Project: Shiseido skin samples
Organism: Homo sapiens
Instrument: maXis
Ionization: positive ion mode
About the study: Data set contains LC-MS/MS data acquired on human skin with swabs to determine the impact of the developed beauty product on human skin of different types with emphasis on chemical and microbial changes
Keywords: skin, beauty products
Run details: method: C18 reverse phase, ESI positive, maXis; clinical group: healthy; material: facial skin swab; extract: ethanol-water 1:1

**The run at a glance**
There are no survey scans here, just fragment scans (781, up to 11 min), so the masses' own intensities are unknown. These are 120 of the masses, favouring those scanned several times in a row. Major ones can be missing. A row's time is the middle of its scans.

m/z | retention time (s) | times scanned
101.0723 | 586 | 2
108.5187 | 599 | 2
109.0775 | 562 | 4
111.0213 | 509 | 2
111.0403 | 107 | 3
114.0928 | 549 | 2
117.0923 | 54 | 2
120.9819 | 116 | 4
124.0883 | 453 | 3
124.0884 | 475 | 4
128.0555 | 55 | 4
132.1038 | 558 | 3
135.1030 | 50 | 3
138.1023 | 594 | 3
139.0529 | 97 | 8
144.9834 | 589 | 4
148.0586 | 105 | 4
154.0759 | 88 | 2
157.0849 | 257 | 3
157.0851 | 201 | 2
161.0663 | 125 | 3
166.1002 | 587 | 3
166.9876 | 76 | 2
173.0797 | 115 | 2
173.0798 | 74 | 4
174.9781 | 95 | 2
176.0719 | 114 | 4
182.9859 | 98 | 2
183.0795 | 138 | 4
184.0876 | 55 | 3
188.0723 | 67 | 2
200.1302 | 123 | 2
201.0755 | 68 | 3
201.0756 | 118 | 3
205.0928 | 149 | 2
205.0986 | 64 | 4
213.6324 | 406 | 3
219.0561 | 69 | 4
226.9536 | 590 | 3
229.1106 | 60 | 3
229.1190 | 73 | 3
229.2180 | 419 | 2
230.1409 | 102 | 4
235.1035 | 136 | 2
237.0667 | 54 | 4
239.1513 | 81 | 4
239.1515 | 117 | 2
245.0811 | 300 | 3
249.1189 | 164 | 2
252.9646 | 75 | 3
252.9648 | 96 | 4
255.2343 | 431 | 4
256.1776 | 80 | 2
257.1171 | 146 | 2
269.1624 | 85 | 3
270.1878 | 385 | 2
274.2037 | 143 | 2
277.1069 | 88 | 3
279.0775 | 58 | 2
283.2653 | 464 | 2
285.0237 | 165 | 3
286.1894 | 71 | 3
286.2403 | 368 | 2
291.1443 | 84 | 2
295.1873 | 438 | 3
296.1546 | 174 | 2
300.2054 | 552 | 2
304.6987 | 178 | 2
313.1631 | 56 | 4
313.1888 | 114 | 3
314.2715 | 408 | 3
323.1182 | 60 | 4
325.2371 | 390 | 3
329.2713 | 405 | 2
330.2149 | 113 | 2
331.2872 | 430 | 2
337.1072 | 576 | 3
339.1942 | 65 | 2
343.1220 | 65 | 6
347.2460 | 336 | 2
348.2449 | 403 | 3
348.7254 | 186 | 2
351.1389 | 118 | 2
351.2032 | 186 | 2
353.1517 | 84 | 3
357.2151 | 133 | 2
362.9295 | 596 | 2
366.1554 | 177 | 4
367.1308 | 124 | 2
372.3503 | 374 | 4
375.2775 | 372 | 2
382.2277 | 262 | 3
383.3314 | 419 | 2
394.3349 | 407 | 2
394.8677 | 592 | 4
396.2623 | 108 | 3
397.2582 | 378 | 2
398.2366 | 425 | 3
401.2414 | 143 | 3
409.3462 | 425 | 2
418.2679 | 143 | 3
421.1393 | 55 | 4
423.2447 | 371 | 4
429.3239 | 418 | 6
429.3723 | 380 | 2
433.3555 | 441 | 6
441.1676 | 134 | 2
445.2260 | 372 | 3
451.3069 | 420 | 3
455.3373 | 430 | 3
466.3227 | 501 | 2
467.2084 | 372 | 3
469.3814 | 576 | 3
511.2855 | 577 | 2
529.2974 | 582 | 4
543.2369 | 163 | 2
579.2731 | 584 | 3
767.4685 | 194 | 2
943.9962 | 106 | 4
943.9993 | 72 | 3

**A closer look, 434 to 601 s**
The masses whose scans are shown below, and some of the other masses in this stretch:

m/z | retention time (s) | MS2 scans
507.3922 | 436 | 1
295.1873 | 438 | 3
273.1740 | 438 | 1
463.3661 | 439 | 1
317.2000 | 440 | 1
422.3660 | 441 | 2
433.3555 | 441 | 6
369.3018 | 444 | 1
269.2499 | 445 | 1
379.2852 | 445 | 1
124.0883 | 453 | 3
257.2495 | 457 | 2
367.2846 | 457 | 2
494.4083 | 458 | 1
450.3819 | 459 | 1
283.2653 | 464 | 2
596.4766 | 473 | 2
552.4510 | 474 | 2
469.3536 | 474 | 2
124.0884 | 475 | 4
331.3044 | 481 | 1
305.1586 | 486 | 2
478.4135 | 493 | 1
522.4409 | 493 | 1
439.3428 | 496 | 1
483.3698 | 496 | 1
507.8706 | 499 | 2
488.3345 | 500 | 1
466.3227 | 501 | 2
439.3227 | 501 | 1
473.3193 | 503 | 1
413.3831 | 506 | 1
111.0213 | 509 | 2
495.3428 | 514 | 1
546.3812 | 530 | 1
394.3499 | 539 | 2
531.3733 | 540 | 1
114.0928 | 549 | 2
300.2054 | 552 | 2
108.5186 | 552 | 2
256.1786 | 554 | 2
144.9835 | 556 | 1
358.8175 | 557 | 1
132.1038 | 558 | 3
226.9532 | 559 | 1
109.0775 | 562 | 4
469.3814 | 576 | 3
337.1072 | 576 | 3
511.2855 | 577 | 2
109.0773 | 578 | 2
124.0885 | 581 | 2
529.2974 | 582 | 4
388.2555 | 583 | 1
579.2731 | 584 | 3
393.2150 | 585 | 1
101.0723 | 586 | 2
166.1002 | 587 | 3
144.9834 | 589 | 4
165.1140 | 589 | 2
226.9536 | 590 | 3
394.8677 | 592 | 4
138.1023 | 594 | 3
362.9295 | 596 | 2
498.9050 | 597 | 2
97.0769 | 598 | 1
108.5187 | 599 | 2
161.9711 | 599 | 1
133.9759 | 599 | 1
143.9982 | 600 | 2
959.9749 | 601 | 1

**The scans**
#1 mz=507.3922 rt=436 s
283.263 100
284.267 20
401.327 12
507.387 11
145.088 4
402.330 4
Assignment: Tentative composition C27H55O8+.
Chance of each structure for C27H54O8 [M+H]+: CCCCCCCCCCCCCCCC(=O)OCCOCC(O)COCCOCCOCCO (in silico), p=14%; other, p=86%
Annotated peaks: 283.263: C18H35O2+; 401.327: C23H45O5+; 507.387: C27H55O8+ precursor

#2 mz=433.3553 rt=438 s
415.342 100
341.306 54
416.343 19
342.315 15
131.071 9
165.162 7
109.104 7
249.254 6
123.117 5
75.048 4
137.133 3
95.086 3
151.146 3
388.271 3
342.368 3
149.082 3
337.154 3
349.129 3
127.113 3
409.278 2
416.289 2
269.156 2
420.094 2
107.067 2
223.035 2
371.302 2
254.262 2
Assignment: Tentatively 3-(2,3-Dihydroxypropoxy)-2-hydroxypropyl stearate, CCCCCCCCCCCCCCCCCC(=O)OCC(O)COCC(O)CO or a related isomer (C24H48O6, [M+H]+).
Chance of each structure for C24H48O6 [M+H]+: 3-(2,3-Dihydroxypropoxy)-2-hydroxypropyl stearate, CCCCCCCCCCCCCCCCCC(=O)OCC(O)COCC(O)CO, p=34%; CC(C)CCCCCCCCCCCCCCC(=O)OCC(O)COCC(O)CO, p=11%; [2-(2,3-dihydroxypropoxy)-3-hydroxypropyl] octadecanoate, CCCCCCCCCCCCCCCCCC(=O)OCC(CO)OCC(O)CO, p=3%; other, p=52%
Annotated peaks: 123.117: C9H15+; 131.071: C6H11O3+; 341.306: C21H41O3+; 415.342: C24H47O5+

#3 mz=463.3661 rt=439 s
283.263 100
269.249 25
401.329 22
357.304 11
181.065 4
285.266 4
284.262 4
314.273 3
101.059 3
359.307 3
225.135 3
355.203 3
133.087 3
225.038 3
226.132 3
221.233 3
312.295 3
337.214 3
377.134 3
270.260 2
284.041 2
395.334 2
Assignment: Likely formula C25H50O7 ([M+H]+, ion C25H51O7+). A better scan would help confirm this.
Chance of each structure for C25H50O7 [M+H]+: CCCCCCCCCCCCCCCC(=O)OCCOCC(O)COCCOCCO (in silico), p=13%; CCCCCCCCCCCCCCCC(=O)OCCOCC(COCCO)OCCO (in silico), p=5%; other, p=82%
Annotated peaks: 269.249: C17H33O2+; 283.263: C18H35O2+; 357.304: C21H41O4+; 401.329: C23H45O5+

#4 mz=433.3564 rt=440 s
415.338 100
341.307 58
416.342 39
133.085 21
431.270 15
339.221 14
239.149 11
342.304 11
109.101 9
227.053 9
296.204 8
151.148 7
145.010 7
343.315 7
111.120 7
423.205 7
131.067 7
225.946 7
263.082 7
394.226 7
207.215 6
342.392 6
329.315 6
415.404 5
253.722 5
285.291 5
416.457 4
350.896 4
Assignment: Tentatively 3-(2,3-Dihydroxypropoxy)-2-hydroxypropyl stearate, CCCCCCCCCCCCCCCCCC(=O)OCC(O)COCC(O)CO or a related isomer (C24H48O6, [M+H]+).
Annotated peaks: 109.101: C8H13+; 151.148: C11H19+; 239.149: C10H23O6+; 341.307: C21H41O3+; 415.338: C24H47O5+

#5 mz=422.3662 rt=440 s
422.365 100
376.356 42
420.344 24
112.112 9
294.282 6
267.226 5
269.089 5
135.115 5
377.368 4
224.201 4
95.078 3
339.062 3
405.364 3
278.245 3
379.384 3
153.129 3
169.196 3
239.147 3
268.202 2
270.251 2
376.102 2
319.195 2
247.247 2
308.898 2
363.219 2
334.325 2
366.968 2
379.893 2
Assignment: Fragments with one fitting formula: 169.196 C12H25+, 153.129 C10H17O+, 112.112 C7H14N+. Tentative formulas, best first: C26H48NO3+ 0.40.

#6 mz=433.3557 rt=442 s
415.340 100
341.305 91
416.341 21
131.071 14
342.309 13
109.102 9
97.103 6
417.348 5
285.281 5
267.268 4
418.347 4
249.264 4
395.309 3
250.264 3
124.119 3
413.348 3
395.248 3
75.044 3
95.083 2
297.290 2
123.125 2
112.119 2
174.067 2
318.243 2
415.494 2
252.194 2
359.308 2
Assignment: Tentatively 3-(2,3-Dihydroxypropoxy)-2-hydroxypropyl stearate, CCCCCCCCCCCCCCCCCC(=O)OCC(O)COCC(O)CO or a related isomer (C24H48O6, [M+H]+).
Chance of each structure for C24H48O6 [M+H]+: 3-(2,3-Dihydroxypropoxy)-2-hydroxypropyl stearate, CCCCCCCCCCCCCCCCCC(=O)OCC(O)COCC(O)CO, p=34%; CC(C)CCCCCCCCCCCCCCC(=O)OCC(O)COCC(O)CO, p=11%; [2-(2,3-dihydroxypropoxy)-3-hydroxypropyl] octadecanoate, CCCCCCCCCCCCCCCCCC(=O)OCC(CO)OCC(O)CO, p=3%; other, p=52%
Annotated peaks: 109.102: C8H13+; 131.071: C6H11O3+; 267.268: C18H35O+; 285.281: C18H37O2+; 341.305: C21H41O3+; 415.340: C24H47O5+

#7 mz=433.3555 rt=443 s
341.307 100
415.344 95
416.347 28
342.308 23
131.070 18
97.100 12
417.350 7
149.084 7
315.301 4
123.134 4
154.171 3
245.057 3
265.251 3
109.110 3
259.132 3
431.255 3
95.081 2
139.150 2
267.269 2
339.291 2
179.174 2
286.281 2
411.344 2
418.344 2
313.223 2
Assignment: Tentative composition C24H49O6+. A better scan would help confirm this.
Chance of each structure for C24H48O6 [M+H]+: 3-(2,3-Dihydroxypropoxy)-2-hydroxypropyl stearate, CCCCCCCCCCCCCCCCCC(=O)OCC(O)COCC(O)CO, p=30%; CC(C)CCCCCCCCCCCCCCC(=O)OCC(O)COCC(O)CO, p=5%; other, p=65%
Annotated peaks: 97.100: C7H13+; 131.070: C6H11O3+; 341.307: C21H41O3+; 415.344: C24H47O5+

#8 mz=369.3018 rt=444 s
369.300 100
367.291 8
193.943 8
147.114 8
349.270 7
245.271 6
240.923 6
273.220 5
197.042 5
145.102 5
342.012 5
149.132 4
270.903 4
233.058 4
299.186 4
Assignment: Tentative composition C22H41O4+. A better scan would help confirm this.

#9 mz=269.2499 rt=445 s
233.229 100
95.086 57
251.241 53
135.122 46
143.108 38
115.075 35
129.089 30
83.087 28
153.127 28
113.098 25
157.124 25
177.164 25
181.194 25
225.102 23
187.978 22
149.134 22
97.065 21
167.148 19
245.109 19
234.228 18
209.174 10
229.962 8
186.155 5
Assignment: Likely formula C17H32O2 ([M+H]+, ion C17H33O2+).
Annotated peaks: 83.087: C6H11+; 95.086: C7H11+; 97.065: C6H9O+; 113.098: C7H13O+; 115.075: C6H11O2+; 143.108: C8H15O2+; 153.127: C10H17O+; 181.194: C13H25+; 233.229: C17H29+

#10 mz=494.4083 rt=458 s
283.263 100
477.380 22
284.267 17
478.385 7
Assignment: Composition C26H56NO7+; not identified further. Much of the strong signal is not assigned to this ion.

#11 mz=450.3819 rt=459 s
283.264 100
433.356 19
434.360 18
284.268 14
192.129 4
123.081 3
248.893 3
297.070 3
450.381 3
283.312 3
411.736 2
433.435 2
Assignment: Composition C24H52NO6+; not identified further. Much of the strong signal is not assigned to this ion.

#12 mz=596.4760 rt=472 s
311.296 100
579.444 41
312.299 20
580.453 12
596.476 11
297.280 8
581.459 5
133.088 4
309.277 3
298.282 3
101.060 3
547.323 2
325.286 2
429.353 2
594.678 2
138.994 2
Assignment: Tentative composition C31H66NO9+.
Chance of each structure for C31H62O9 [M+NH4]+: CCCCCCCCCCCCCCCCCC(=O)OCCOCC(COCCOCCOCCO)OCCO (in silico), p=10%; CCCCCCCCCCCCCCCCCC(=O)OCCOCC(O)COCCOCCOCCOCCO (in silico), p=3%; other, p=87%
Annotated peaks: 297.280: C19H37O2+; 311.296: C20H39O2+; 579.444: C31H63O9+; 596.476: C31H66NO9+ precursor

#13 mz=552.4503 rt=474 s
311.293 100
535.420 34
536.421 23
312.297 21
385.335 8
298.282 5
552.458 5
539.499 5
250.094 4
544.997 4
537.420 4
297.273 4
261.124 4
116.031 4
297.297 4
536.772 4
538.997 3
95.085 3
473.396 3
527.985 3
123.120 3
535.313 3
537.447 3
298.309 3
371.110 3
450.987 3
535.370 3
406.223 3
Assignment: Tentative composition C29H62NO8+.

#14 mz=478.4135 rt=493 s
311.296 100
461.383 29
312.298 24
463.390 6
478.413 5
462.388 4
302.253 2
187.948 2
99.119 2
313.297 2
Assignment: Composition C26H56NO6+; not identified further. Much of the strong signal is not assigned to this ion.

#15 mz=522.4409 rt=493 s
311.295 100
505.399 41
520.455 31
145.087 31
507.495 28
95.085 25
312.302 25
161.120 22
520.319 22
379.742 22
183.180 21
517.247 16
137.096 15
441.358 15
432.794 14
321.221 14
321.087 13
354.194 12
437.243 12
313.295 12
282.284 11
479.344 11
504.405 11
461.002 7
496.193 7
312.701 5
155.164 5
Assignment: Composition C28H60NO7+; not identified further. A better scan would help confirm this. Much of the strong signal is not assigned to this ion.

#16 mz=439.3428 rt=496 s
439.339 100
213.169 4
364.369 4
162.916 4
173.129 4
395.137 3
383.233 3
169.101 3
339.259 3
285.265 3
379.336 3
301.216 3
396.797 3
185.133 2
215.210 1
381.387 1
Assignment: Tentative composition C24H48NaO5+. Another ion of the same compound would help confirm this.

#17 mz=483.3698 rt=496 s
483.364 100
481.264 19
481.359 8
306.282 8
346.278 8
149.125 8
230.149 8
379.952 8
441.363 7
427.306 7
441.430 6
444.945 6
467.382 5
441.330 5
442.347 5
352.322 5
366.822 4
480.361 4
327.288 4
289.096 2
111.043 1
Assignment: Composition C26H52NaO6+; not identified further. Another ion of the same compound would help confirm this.

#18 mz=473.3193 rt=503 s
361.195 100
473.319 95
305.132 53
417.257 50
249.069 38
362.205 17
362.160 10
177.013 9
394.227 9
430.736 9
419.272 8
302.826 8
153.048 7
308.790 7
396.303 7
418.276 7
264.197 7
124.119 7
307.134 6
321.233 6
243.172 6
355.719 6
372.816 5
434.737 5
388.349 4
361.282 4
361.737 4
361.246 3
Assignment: Likely formula C29H45O3P ([M+H]+, ion C29H46O3P+). A better scan would help confirm this.
Chance of each structure for C29H45O3P [M+H]+: CC(C)(C)c1ccc(OP(C)(=O)Oc2ccc(C(C)(C)C)cc2C(C)(C)C)c(C(C)(C)C)c1, p=22%; bis(2,4-ditert-butylphenyl) methyl phosphite, COP(Oc1ccc(C(C)(C)C)cc1C(C)(C)C)Oc1ccc(C(C)(C)C)cc1C(C)(C)C, p=12%; Cc1cc(C(C)(C)C)c(OP(O)Oc2ccc(C(C)(C)C)cc2C(C)(C)C)c(C(C)(C)C)c1, p=10%; other, p=56%
Annotated peaks: 305.132: C17H22O3P+; 361.195: C21H30O3P+; 417.257: C25H38O3P+; 419.272: C25H40O3P+; 473.319: C29H46O3P+ precursor

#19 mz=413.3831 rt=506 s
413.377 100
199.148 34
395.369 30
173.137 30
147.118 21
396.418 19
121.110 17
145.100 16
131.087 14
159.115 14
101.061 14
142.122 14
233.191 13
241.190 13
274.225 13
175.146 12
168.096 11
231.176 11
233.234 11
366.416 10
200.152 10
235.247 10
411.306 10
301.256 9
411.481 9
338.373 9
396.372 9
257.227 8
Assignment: Tentative composition C29H49O+. A better scan would help confirm this.

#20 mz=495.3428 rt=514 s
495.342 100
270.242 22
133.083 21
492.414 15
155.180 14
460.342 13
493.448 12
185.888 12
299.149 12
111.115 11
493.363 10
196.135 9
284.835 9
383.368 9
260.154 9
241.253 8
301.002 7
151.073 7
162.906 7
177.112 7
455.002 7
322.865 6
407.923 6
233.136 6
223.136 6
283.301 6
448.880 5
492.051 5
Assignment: Fragments with one fitting formula: 155.180 C11H23+, 111.115 C8H15+.

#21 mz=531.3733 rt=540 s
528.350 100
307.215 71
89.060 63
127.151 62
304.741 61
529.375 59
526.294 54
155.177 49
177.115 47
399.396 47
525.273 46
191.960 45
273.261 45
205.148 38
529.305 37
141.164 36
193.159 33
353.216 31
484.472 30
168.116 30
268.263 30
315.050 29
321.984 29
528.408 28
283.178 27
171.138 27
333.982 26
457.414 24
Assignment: Fragments with one fitting formula: 141.164 C10H21+, 89.060 C4H9O2+.

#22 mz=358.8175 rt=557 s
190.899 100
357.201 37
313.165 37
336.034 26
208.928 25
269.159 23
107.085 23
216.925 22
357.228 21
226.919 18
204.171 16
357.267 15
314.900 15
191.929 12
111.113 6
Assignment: Reads as inorganic or metal-containing ion. A better scan would help confirm this.

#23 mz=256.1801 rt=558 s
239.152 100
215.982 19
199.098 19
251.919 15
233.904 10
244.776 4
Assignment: Losses from the precursor: NH3 to 239.152. Tentative formulas, best first: C16H22N3+ 0.89. If right, neutral C16H21N3, [M+H]+.

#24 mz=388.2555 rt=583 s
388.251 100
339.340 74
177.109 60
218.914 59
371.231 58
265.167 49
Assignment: Tentative composition C16H38NO9+. A better scan would help confirm this.

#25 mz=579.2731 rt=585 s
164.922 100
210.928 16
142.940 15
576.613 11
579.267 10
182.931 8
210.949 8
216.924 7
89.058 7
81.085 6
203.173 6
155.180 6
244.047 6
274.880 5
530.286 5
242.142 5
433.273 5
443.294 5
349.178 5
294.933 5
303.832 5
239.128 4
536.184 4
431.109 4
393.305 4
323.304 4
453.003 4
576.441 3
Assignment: Fragments with one fitting formula: 155.180 C11H23+, 89.058 C4H9O2+.

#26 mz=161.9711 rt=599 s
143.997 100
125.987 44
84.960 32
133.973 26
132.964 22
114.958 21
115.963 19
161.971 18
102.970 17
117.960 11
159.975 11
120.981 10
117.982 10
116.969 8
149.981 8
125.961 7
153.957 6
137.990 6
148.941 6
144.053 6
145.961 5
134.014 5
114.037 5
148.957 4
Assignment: Reads as inorganic or metal-containing ion.

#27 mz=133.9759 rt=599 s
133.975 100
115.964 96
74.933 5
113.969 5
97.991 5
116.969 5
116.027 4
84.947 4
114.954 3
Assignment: Reads as inorganic or metal-containing ion. A better scan would help confirm this.

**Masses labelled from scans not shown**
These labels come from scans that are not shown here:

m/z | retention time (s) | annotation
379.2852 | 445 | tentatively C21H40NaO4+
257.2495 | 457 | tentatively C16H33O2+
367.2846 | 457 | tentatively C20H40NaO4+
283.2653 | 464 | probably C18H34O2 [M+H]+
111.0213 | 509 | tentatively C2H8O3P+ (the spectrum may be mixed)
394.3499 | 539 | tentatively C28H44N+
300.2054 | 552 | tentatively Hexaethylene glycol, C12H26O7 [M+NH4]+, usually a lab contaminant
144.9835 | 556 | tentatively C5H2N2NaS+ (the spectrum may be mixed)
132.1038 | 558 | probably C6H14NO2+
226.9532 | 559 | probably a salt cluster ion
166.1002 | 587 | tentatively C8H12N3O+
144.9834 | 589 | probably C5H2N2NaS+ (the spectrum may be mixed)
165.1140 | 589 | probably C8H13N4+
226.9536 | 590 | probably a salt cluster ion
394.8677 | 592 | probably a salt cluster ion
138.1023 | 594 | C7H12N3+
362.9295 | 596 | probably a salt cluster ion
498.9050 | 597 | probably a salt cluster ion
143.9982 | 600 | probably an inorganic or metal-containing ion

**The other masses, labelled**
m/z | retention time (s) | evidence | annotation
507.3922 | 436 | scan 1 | tentatively C27H55O8+
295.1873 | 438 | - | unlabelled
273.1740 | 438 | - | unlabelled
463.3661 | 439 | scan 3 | probably C25H50O7 [M+H]+
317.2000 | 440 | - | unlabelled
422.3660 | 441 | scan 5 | unlabelled
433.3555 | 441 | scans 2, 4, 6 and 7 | tentatively 3-(2,3-Dihydroxypropoxy)-2-hydroxypropyl stearate or an isomer, C24H48O6 [M+H]+, usually a lab contaminant
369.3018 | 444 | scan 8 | tentatively C22H41O4+
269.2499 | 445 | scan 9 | probably C17H32O2 [M+H]+
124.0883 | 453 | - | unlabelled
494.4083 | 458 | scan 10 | probably C26H56NO7+ (the spectrum may be mixed)
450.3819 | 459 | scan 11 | probably C24H52NO6+ (the spectrum may be mixed)
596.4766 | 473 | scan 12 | tentatively C31H66NO9+
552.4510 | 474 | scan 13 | tentatively C29H62NO8+
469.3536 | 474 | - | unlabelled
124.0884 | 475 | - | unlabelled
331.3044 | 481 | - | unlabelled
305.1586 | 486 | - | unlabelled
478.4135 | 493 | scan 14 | probably C26H56NO6+ (the spectrum may be mixed)
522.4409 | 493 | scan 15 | probably C28H60NO7+ (the spectrum may be mixed)
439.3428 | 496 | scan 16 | tentatively C24H48NaO5+, in a PEG-type series, so probably a contaminant
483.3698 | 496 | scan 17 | probably C26H52NaO6+, in a PEG-type series, so probably a contaminant
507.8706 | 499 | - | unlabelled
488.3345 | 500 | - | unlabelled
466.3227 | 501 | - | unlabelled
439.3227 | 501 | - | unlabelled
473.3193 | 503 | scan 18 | probably C29H45O3P [M+H]+
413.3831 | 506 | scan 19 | tentatively C29H49O+
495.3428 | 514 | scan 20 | unlabelled
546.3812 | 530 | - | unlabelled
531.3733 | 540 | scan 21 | unlabelled
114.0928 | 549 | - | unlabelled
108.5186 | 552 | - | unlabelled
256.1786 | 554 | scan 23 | unlabelled
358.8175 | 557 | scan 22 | probably an inorganic or metal-containing ion
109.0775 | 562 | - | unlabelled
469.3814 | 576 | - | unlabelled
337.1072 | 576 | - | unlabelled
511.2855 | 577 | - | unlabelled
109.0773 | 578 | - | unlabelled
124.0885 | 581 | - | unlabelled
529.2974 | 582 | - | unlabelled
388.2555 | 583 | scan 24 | tentatively C16H38NO9+
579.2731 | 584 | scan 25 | unlabelled
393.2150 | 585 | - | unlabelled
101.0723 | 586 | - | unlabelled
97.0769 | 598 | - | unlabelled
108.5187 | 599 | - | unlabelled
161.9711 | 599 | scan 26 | probably an inorganic or metal-containing ion
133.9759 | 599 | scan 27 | probably an inorganic or metal-containing ion
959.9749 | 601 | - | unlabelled